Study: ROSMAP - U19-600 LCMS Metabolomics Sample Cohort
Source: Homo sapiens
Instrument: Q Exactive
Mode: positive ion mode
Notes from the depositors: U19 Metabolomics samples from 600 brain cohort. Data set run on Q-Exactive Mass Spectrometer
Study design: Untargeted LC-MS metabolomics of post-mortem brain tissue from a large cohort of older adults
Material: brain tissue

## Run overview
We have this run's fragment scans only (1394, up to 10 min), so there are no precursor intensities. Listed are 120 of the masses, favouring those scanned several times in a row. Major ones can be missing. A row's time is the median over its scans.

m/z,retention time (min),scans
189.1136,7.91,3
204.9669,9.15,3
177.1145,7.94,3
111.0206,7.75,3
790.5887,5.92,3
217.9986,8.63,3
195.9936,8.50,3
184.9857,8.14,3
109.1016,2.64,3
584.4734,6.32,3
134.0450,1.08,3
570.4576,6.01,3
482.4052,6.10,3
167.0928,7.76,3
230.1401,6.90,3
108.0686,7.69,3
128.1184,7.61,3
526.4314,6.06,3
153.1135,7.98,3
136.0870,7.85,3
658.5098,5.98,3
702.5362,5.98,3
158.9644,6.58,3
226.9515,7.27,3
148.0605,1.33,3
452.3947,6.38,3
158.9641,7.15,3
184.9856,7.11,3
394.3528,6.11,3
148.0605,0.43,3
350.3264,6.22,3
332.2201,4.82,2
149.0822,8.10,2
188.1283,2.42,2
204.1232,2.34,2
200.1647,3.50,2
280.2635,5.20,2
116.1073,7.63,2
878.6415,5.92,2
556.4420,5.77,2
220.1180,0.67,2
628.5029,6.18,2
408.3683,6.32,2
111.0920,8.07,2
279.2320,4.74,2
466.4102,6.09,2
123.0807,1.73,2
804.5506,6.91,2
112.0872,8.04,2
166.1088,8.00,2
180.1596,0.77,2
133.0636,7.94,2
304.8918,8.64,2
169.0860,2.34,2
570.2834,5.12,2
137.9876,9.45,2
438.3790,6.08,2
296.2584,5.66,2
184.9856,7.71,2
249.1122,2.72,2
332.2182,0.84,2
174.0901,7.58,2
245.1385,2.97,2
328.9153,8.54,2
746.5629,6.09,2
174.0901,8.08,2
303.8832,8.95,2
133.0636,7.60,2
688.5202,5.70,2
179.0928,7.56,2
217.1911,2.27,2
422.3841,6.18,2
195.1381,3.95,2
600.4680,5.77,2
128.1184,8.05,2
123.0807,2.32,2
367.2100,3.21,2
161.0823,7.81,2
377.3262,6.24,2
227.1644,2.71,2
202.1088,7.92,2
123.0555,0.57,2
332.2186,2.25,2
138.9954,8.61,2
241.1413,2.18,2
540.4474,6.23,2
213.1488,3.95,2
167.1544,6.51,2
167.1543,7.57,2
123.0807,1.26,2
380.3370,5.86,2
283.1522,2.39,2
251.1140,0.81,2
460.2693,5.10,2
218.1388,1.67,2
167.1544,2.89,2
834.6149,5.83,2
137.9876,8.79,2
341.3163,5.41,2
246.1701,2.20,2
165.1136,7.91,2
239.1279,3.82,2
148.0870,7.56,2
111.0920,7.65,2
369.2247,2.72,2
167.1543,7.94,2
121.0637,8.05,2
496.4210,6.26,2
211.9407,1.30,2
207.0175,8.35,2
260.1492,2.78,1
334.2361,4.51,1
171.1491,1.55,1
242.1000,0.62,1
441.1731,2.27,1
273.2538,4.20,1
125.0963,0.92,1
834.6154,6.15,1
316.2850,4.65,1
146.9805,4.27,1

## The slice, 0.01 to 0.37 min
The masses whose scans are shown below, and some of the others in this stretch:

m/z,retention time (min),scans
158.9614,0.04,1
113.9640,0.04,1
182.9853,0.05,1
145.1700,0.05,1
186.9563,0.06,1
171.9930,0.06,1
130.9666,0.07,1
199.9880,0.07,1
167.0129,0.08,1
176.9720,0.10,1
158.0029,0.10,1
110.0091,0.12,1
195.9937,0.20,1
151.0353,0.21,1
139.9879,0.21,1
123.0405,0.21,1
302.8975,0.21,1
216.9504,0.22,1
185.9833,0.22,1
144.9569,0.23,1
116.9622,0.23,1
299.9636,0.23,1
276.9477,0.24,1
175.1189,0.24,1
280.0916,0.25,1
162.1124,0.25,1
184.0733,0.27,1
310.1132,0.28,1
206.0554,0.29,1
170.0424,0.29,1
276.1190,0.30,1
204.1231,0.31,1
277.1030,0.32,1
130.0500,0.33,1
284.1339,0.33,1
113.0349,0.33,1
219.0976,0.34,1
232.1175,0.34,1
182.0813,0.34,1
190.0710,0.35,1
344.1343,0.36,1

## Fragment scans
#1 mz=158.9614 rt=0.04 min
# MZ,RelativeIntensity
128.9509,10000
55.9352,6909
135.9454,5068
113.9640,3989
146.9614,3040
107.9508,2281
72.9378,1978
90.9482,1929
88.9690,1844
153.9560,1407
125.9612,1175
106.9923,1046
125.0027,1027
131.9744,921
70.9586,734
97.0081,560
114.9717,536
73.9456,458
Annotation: Likely salt cluster ion. Confidence 0.80.

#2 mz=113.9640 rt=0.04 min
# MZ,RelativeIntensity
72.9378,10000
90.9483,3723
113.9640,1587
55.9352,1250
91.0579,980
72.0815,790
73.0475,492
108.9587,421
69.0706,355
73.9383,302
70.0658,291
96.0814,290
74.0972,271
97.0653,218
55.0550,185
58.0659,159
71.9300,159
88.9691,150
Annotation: Reads as iron adduct ion (FeC2H4NO+). Confidence 0.97.

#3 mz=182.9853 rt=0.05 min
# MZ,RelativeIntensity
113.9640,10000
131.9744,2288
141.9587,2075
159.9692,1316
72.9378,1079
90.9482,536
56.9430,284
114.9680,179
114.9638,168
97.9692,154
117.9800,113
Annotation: Likely inorganic or metal-containing ion. Confidence 0.80.

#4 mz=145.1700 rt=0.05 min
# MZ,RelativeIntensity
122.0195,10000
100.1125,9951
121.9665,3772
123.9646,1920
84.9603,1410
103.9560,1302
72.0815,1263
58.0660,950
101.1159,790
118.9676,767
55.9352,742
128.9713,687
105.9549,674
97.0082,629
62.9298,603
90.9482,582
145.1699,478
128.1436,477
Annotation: Likely formula C8H20N2 ([M+H]+, ion C8H21N2+). Much of the strong signal is not assigned to this ion.

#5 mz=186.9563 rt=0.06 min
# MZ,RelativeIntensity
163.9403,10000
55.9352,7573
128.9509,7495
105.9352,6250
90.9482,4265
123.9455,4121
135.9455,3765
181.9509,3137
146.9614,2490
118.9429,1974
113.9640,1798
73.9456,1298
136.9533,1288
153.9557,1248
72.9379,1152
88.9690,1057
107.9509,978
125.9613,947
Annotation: Likely inorganic or metal-containing ion. Confidence 0.80.

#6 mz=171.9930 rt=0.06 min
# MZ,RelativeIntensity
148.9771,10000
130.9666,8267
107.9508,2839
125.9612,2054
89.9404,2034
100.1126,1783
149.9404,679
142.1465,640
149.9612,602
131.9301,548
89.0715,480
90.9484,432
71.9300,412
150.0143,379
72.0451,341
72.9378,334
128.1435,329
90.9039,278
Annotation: Likely inorganic or metal-containing ion. Confidence 0.80.

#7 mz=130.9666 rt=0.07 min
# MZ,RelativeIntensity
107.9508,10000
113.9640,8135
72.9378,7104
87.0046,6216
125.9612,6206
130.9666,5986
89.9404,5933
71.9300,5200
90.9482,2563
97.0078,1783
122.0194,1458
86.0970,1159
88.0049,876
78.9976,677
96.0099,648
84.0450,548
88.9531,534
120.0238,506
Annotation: Reads as iron adduct ion (FeC2H5NO2+). Confidence 0.97.

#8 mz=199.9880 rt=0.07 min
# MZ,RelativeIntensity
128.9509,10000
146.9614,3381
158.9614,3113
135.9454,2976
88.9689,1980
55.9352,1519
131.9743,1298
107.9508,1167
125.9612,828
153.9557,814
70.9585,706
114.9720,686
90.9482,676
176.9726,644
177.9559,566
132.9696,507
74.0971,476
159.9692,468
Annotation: Likely inorganic or metal-containing ion. Confidence 0.80.

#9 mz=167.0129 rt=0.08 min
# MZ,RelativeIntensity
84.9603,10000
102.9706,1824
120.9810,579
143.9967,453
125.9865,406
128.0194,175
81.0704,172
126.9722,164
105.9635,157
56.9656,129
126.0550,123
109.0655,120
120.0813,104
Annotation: Likely inorganic or metal-containing ion. Confidence 0.80.

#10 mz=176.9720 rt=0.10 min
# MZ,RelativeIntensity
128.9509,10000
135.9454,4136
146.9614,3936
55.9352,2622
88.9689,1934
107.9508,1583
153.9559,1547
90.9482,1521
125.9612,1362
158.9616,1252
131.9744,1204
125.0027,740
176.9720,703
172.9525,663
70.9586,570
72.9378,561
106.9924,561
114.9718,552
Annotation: Likely inorganic or metal-containing ion. Confidence 0.80.

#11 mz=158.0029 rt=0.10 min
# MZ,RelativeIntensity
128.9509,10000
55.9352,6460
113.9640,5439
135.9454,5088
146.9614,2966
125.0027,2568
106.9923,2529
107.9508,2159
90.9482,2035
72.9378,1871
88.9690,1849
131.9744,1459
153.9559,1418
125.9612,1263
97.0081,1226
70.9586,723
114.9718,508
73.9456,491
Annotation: Likely inorganic or metal-containing ion. Confidence 0.80.

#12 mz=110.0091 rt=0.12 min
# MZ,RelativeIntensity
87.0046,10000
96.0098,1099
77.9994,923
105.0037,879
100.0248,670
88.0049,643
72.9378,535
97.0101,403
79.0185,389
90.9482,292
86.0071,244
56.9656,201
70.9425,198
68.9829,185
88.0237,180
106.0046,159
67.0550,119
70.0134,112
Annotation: Reads as magnesium adduct ion (MgC3H4NO2+). Confidence 0.94.

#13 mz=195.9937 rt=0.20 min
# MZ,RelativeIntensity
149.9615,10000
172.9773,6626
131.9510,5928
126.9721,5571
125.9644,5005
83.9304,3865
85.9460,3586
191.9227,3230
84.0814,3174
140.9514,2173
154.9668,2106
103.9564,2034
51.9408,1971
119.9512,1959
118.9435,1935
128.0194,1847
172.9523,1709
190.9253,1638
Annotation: Likely inorganic or metal-containing ion. Confidence 0.80.

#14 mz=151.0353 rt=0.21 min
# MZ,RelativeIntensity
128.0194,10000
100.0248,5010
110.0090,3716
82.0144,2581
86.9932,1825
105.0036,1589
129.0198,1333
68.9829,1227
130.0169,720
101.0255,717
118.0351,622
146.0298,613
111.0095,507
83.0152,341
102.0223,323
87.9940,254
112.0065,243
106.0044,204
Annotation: Reads as magnesium adduct ion (MgC5H7N2O2+). Confidence 0.79.

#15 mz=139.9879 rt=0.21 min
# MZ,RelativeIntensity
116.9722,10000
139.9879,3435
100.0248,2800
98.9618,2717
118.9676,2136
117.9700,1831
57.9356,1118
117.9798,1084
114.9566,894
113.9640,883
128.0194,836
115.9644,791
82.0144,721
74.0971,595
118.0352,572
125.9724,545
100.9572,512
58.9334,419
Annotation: Likely inorganic or metal-containing ion. Confidence 0.65.

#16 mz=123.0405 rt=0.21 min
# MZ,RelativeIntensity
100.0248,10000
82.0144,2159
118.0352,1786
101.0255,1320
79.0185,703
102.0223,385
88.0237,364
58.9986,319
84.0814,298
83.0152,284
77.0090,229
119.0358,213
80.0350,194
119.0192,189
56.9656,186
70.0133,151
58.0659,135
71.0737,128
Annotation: Reads as magnesium adduct ion (MgC4H7N2O+). Confidence 0.60.

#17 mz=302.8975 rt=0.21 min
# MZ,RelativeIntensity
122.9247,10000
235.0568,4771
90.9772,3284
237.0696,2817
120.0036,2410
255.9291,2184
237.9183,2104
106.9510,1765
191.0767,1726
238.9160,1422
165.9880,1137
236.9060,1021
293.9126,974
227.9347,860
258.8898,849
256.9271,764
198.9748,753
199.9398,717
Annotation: Likely inorganic or metal-containing ion. Confidence 0.80.

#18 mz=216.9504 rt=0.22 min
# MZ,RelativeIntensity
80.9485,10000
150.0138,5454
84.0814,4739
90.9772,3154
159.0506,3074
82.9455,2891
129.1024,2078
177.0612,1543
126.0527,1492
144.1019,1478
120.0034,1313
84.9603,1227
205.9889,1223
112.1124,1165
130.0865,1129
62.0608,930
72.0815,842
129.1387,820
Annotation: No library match. Formula: undetermined.

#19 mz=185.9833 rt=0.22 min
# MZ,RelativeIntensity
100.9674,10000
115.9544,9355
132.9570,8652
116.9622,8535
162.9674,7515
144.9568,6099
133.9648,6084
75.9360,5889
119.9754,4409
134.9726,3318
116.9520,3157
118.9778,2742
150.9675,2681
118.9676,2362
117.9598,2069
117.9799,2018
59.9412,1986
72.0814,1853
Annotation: Likely inorganic or metal-containing ion. Confidence 0.80.

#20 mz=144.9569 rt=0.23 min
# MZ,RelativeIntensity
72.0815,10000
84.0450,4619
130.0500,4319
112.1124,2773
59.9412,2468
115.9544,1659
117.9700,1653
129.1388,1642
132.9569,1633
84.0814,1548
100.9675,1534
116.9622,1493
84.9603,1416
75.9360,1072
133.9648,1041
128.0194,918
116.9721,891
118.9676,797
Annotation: Likely inorganic or metal-containing ion. A better scan would help confirm this. Confidence 0.78.

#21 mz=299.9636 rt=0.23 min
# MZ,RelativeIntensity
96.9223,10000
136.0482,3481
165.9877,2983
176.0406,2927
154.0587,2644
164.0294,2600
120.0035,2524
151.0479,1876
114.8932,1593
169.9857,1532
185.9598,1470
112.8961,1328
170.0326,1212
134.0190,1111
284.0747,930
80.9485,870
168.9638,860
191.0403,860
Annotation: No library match. Formula: undetermined.

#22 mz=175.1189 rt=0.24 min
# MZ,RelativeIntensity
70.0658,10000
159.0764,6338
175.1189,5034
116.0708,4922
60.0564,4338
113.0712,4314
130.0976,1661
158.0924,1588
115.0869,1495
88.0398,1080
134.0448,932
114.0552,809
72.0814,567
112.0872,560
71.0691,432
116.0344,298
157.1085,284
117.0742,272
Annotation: Likely Arginine, NC(N)=NCCCC(N)C(=O)O (C6H14N4O2, [M+H]+). Confidence 0.87.
Peak assignments: 175.1189: C6H15N4O2+ precursor; 158.0924: C6H12N3O2+ (NH3 lost); 130.0976: C5H12N3O+ (CH3NO lost); 116.0708: C5H10NO2+ (piece *CCCC(N)C(=O)O); 115.0869: C5H11N2O+ (CH4N2O lost); 114.0552: C5H8NO2+ (CH7N3 lost); 113.0712: C5H9N2O+ (CH6N2O lost); 112.0872: C5H10N3+ (CH5NO2 lost); 88.0398: C3H6NO2+ (C3H9N3 lost); 72.0814: C4H10N+; 70.0658: C4H8N+
Candidates for C6H14N4O2 [M+H]+, with the chance of each: Arginine, NC(N)=NCCCC(N)C(=O)O: 0.87; not listed: 0.13

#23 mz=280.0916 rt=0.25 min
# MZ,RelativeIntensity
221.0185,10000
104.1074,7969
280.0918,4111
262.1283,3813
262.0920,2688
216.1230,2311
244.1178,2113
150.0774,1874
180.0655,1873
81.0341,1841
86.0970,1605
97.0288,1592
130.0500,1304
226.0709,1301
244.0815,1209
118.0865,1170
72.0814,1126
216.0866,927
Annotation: [M+Na]+ of C8H20NO6P; best candidate, uncertain: Glycero-3-phosphocholine, C[N+](C)(C)CCOP(=O)([O-])OCC(O)CO. Confidence 0.59.
Peak assignments: 280.0918: C8H20NNaO6P+ precursor; 221.0185: C5H11NaO6P+ (C3H9N lost); 130.0500: C5H8NO3+; 118.0865: C5H12NO2+; 104.1074: C5H14NO+; 97.0288: C5H5O2+; 86.0970: C5H12N+; 81.0341: C5H5O+; 72.0814: C4H10N+
Candidates for C8H20NO6P [M+Na]+, with the chance of each: Glycero-3-phosphocholine, C[N+](C)(C)CCOP(=O)([O-])OCC(O)CO: 0.59; not listed: 0.41

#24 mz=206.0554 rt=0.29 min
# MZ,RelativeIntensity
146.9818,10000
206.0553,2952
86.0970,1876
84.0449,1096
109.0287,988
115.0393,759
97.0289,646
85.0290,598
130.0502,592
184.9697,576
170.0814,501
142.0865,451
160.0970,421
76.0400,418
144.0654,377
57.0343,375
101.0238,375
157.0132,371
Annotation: [M+Na]+ of C5H14NO4P; best candidate, uncertain: Phosphocholine, C[N+](C)(C)CCOP(=O)([O-])O. Confidence 0.58.
Peak assignments: 206.0553: C5H14NNaO4P+ precursor; 146.9818: C2H5NaO4P+ (C3H9N lost); 86.0970: C5H12N+; 84.0449: C4H6NO+
Candidates for C5H14NO4P [M+Na]+, with the chance of each: Phosphocholine, C[N+](C)(C)CCOP(=O)([O-])O: 0.58; not listed: 0.42

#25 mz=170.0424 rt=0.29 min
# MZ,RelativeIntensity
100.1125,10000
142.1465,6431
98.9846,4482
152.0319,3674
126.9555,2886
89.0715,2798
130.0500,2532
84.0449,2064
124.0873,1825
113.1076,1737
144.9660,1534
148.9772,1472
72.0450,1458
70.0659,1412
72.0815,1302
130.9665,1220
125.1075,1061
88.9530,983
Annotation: Likely formula C5H9NO4 ([M+Na]+, ion C5H9NNaO4+). Much of the strong signal is not assigned to this ion.

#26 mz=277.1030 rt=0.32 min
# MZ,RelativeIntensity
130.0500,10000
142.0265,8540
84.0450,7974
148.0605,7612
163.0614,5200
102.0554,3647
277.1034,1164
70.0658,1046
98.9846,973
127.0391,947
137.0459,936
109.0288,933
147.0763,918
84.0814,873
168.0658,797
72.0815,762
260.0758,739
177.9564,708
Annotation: [M+H]+ of C10H16N2O7; best candidate, uncertain: .gamma.-Glutamyl-L-glutamic Acid, NC(CCC(=O)NC(CCC(=O)O)C(=O)O)C(=O)O. Confidence 0.59.
Peak assignments: 277.1034: C10H17N2O7+ precursor; 168.0658: C8H10NO3+; 163.0614: C6H11O5+; 148.0605: C5H10NO4+; 147.0763: C5H11N2O3+; 142.0265: C6H6O4+•; 130.0500: C5H8NO3+; 127.0391: C6H7O3+; 109.0288: C6H5O2+; 102.0554: C4H8NO2+; 84.0814: C5H10N+; 84.0450: C4H6NO+; 72.0815: C4H10N+; 70.0658: C4H8N+
Candidates for C10H16N2O7 [M+H]+, with the chance of each: .gamma.-Glutamyl-L-glutamic Acid, NC(CCC(=O)NC(CCC(=O)O)C(=O)O)C(=O)O: 0.59; Glu-glu, NC(CCC(=O)O)C(=O)NC(CCC(=O)O)C(=O)O: 0.11; 2-[(4-amino-1-carboxy-4-oxobutyl)amino]pentanedioic acid, NC(=O)CCC(NC(CCC(=O)O)C(=O)O)C(=O)O: 0.03; not listed: 0.27

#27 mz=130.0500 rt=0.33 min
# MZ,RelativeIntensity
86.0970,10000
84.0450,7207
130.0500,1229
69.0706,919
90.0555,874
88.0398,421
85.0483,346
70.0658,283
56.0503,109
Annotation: Comes out with scan 25, and together they fit one molecule, C5H9NO4, as [M+Na]+ there and [M+H-H2O]+ here. That would make the ion C5H8NO3+.

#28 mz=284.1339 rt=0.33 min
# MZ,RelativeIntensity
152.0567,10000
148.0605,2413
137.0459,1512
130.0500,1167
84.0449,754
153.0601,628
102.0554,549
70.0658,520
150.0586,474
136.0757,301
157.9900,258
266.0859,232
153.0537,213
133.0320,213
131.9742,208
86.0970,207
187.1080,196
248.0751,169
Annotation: Ion formula probably C10H22NO8+. This ion alone may not settle the call. Confidence 0.75.
Peak assignments: 152.0567: C4H10NO5+; 148.0605: C5H10NO4+; 130.0500: C5H8NO3+; 102.0554: C4H8NO2+; 84.0449: C4H6NO+; 70.0658: C4H8N+

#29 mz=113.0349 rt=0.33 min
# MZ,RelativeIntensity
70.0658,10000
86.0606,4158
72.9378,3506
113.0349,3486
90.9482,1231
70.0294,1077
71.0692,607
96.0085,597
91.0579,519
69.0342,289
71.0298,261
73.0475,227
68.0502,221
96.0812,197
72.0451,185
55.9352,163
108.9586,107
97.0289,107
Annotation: Ion formula probably C4H5N2O2+. Much of the strong signal is not assigned to this ion.

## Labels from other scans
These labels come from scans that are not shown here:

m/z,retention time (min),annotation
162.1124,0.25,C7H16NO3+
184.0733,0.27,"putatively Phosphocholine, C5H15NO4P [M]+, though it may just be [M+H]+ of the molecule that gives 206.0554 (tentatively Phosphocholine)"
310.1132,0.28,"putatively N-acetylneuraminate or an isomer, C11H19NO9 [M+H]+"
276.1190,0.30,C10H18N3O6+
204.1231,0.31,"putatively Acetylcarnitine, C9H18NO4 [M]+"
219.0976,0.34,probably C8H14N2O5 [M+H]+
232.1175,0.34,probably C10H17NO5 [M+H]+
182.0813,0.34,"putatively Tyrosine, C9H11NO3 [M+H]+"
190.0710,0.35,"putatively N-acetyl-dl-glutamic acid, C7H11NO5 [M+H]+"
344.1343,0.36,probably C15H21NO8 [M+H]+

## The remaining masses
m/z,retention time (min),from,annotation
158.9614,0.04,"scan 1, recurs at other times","probably a salt cluster ion (perhaps background, or a peak's tail)"
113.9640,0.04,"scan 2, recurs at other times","probably an iron adduct ion (perhaps background, or a peak's tail)"
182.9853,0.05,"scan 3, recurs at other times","probably an inorganic or metal-containing ion (perhaps background, or a peak's tail)"
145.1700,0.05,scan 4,probably C8H20N2 [M+H]+ (the spectrum may be mixed)
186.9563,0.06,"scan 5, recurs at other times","probably an inorganic or metal-containing ion (perhaps background, or a peak's tail)"
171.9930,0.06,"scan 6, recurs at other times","probably an inorganic or metal-containing ion (perhaps background, or a peak's tail)"
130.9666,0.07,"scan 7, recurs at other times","probably an iron adduct ion (perhaps background, or a peak's tail)"
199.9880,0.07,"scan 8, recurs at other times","probably an inorganic or metal-containing ion (perhaps background, or a peak's tail)"
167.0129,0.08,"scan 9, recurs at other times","probably an inorganic or metal-containing ion (perhaps background, or a peak's tail)"
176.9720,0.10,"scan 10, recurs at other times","probably an inorganic or metal-containing ion (perhaps background, or a peak's tail)"
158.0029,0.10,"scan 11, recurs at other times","probably an inorganic or metal-containing ion (perhaps background, or a peak's tail)"
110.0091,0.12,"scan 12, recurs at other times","probably a magnesium adduct ion (perhaps background, or a peak's tail)"
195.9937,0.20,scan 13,probably an inorganic or metal-containing ion
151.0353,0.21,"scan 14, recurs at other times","probably a magnesium adduct ion (perhaps background, or a peak's tail)"
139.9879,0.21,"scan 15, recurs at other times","probably an inorganic or metal-containing ion (perhaps background, or a peak's tail)"
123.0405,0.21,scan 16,probably a magnesium adduct ion
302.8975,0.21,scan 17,probably an inorganic or metal-containing ion
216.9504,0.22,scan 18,not assigned
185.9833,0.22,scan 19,probably an inorganic or metal-containing ion
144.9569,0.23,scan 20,probably an inorganic or metal-containing ion
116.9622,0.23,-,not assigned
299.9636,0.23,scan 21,not assigned
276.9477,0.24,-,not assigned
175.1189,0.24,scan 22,"likely Arginine, C6H14N4O2 [M+H]+"
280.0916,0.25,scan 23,"tentatively Glycero-3-phosphocholine, C8H20NO6P [M+Na]+"
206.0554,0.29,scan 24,"tentatively Phosphocholine, C5H14NO4P [M+Na]+"
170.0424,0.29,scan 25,probably C5H9NO4 [M+Na]+ (the spectrum may be mixed)
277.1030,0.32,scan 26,"tentatively .gamma.-Glutamyl-L-glutamic Acid, C10H16N2O7 [M+H]+"
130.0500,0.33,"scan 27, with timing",probably [M+H-H2O]+ of the molecule that gives 170.0424 (C5H9NO4)
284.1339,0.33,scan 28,tentatively C10H22NO8+
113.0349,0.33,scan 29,tentatively C4H5N2O2+ (the spectrum may be mixed)

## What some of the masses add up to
- At 0.29 min, 2 masses probably come from one molecule, C5H9NO4: 170.0424 [M+Na]+ and 130.0500 [M+H-H2O]+.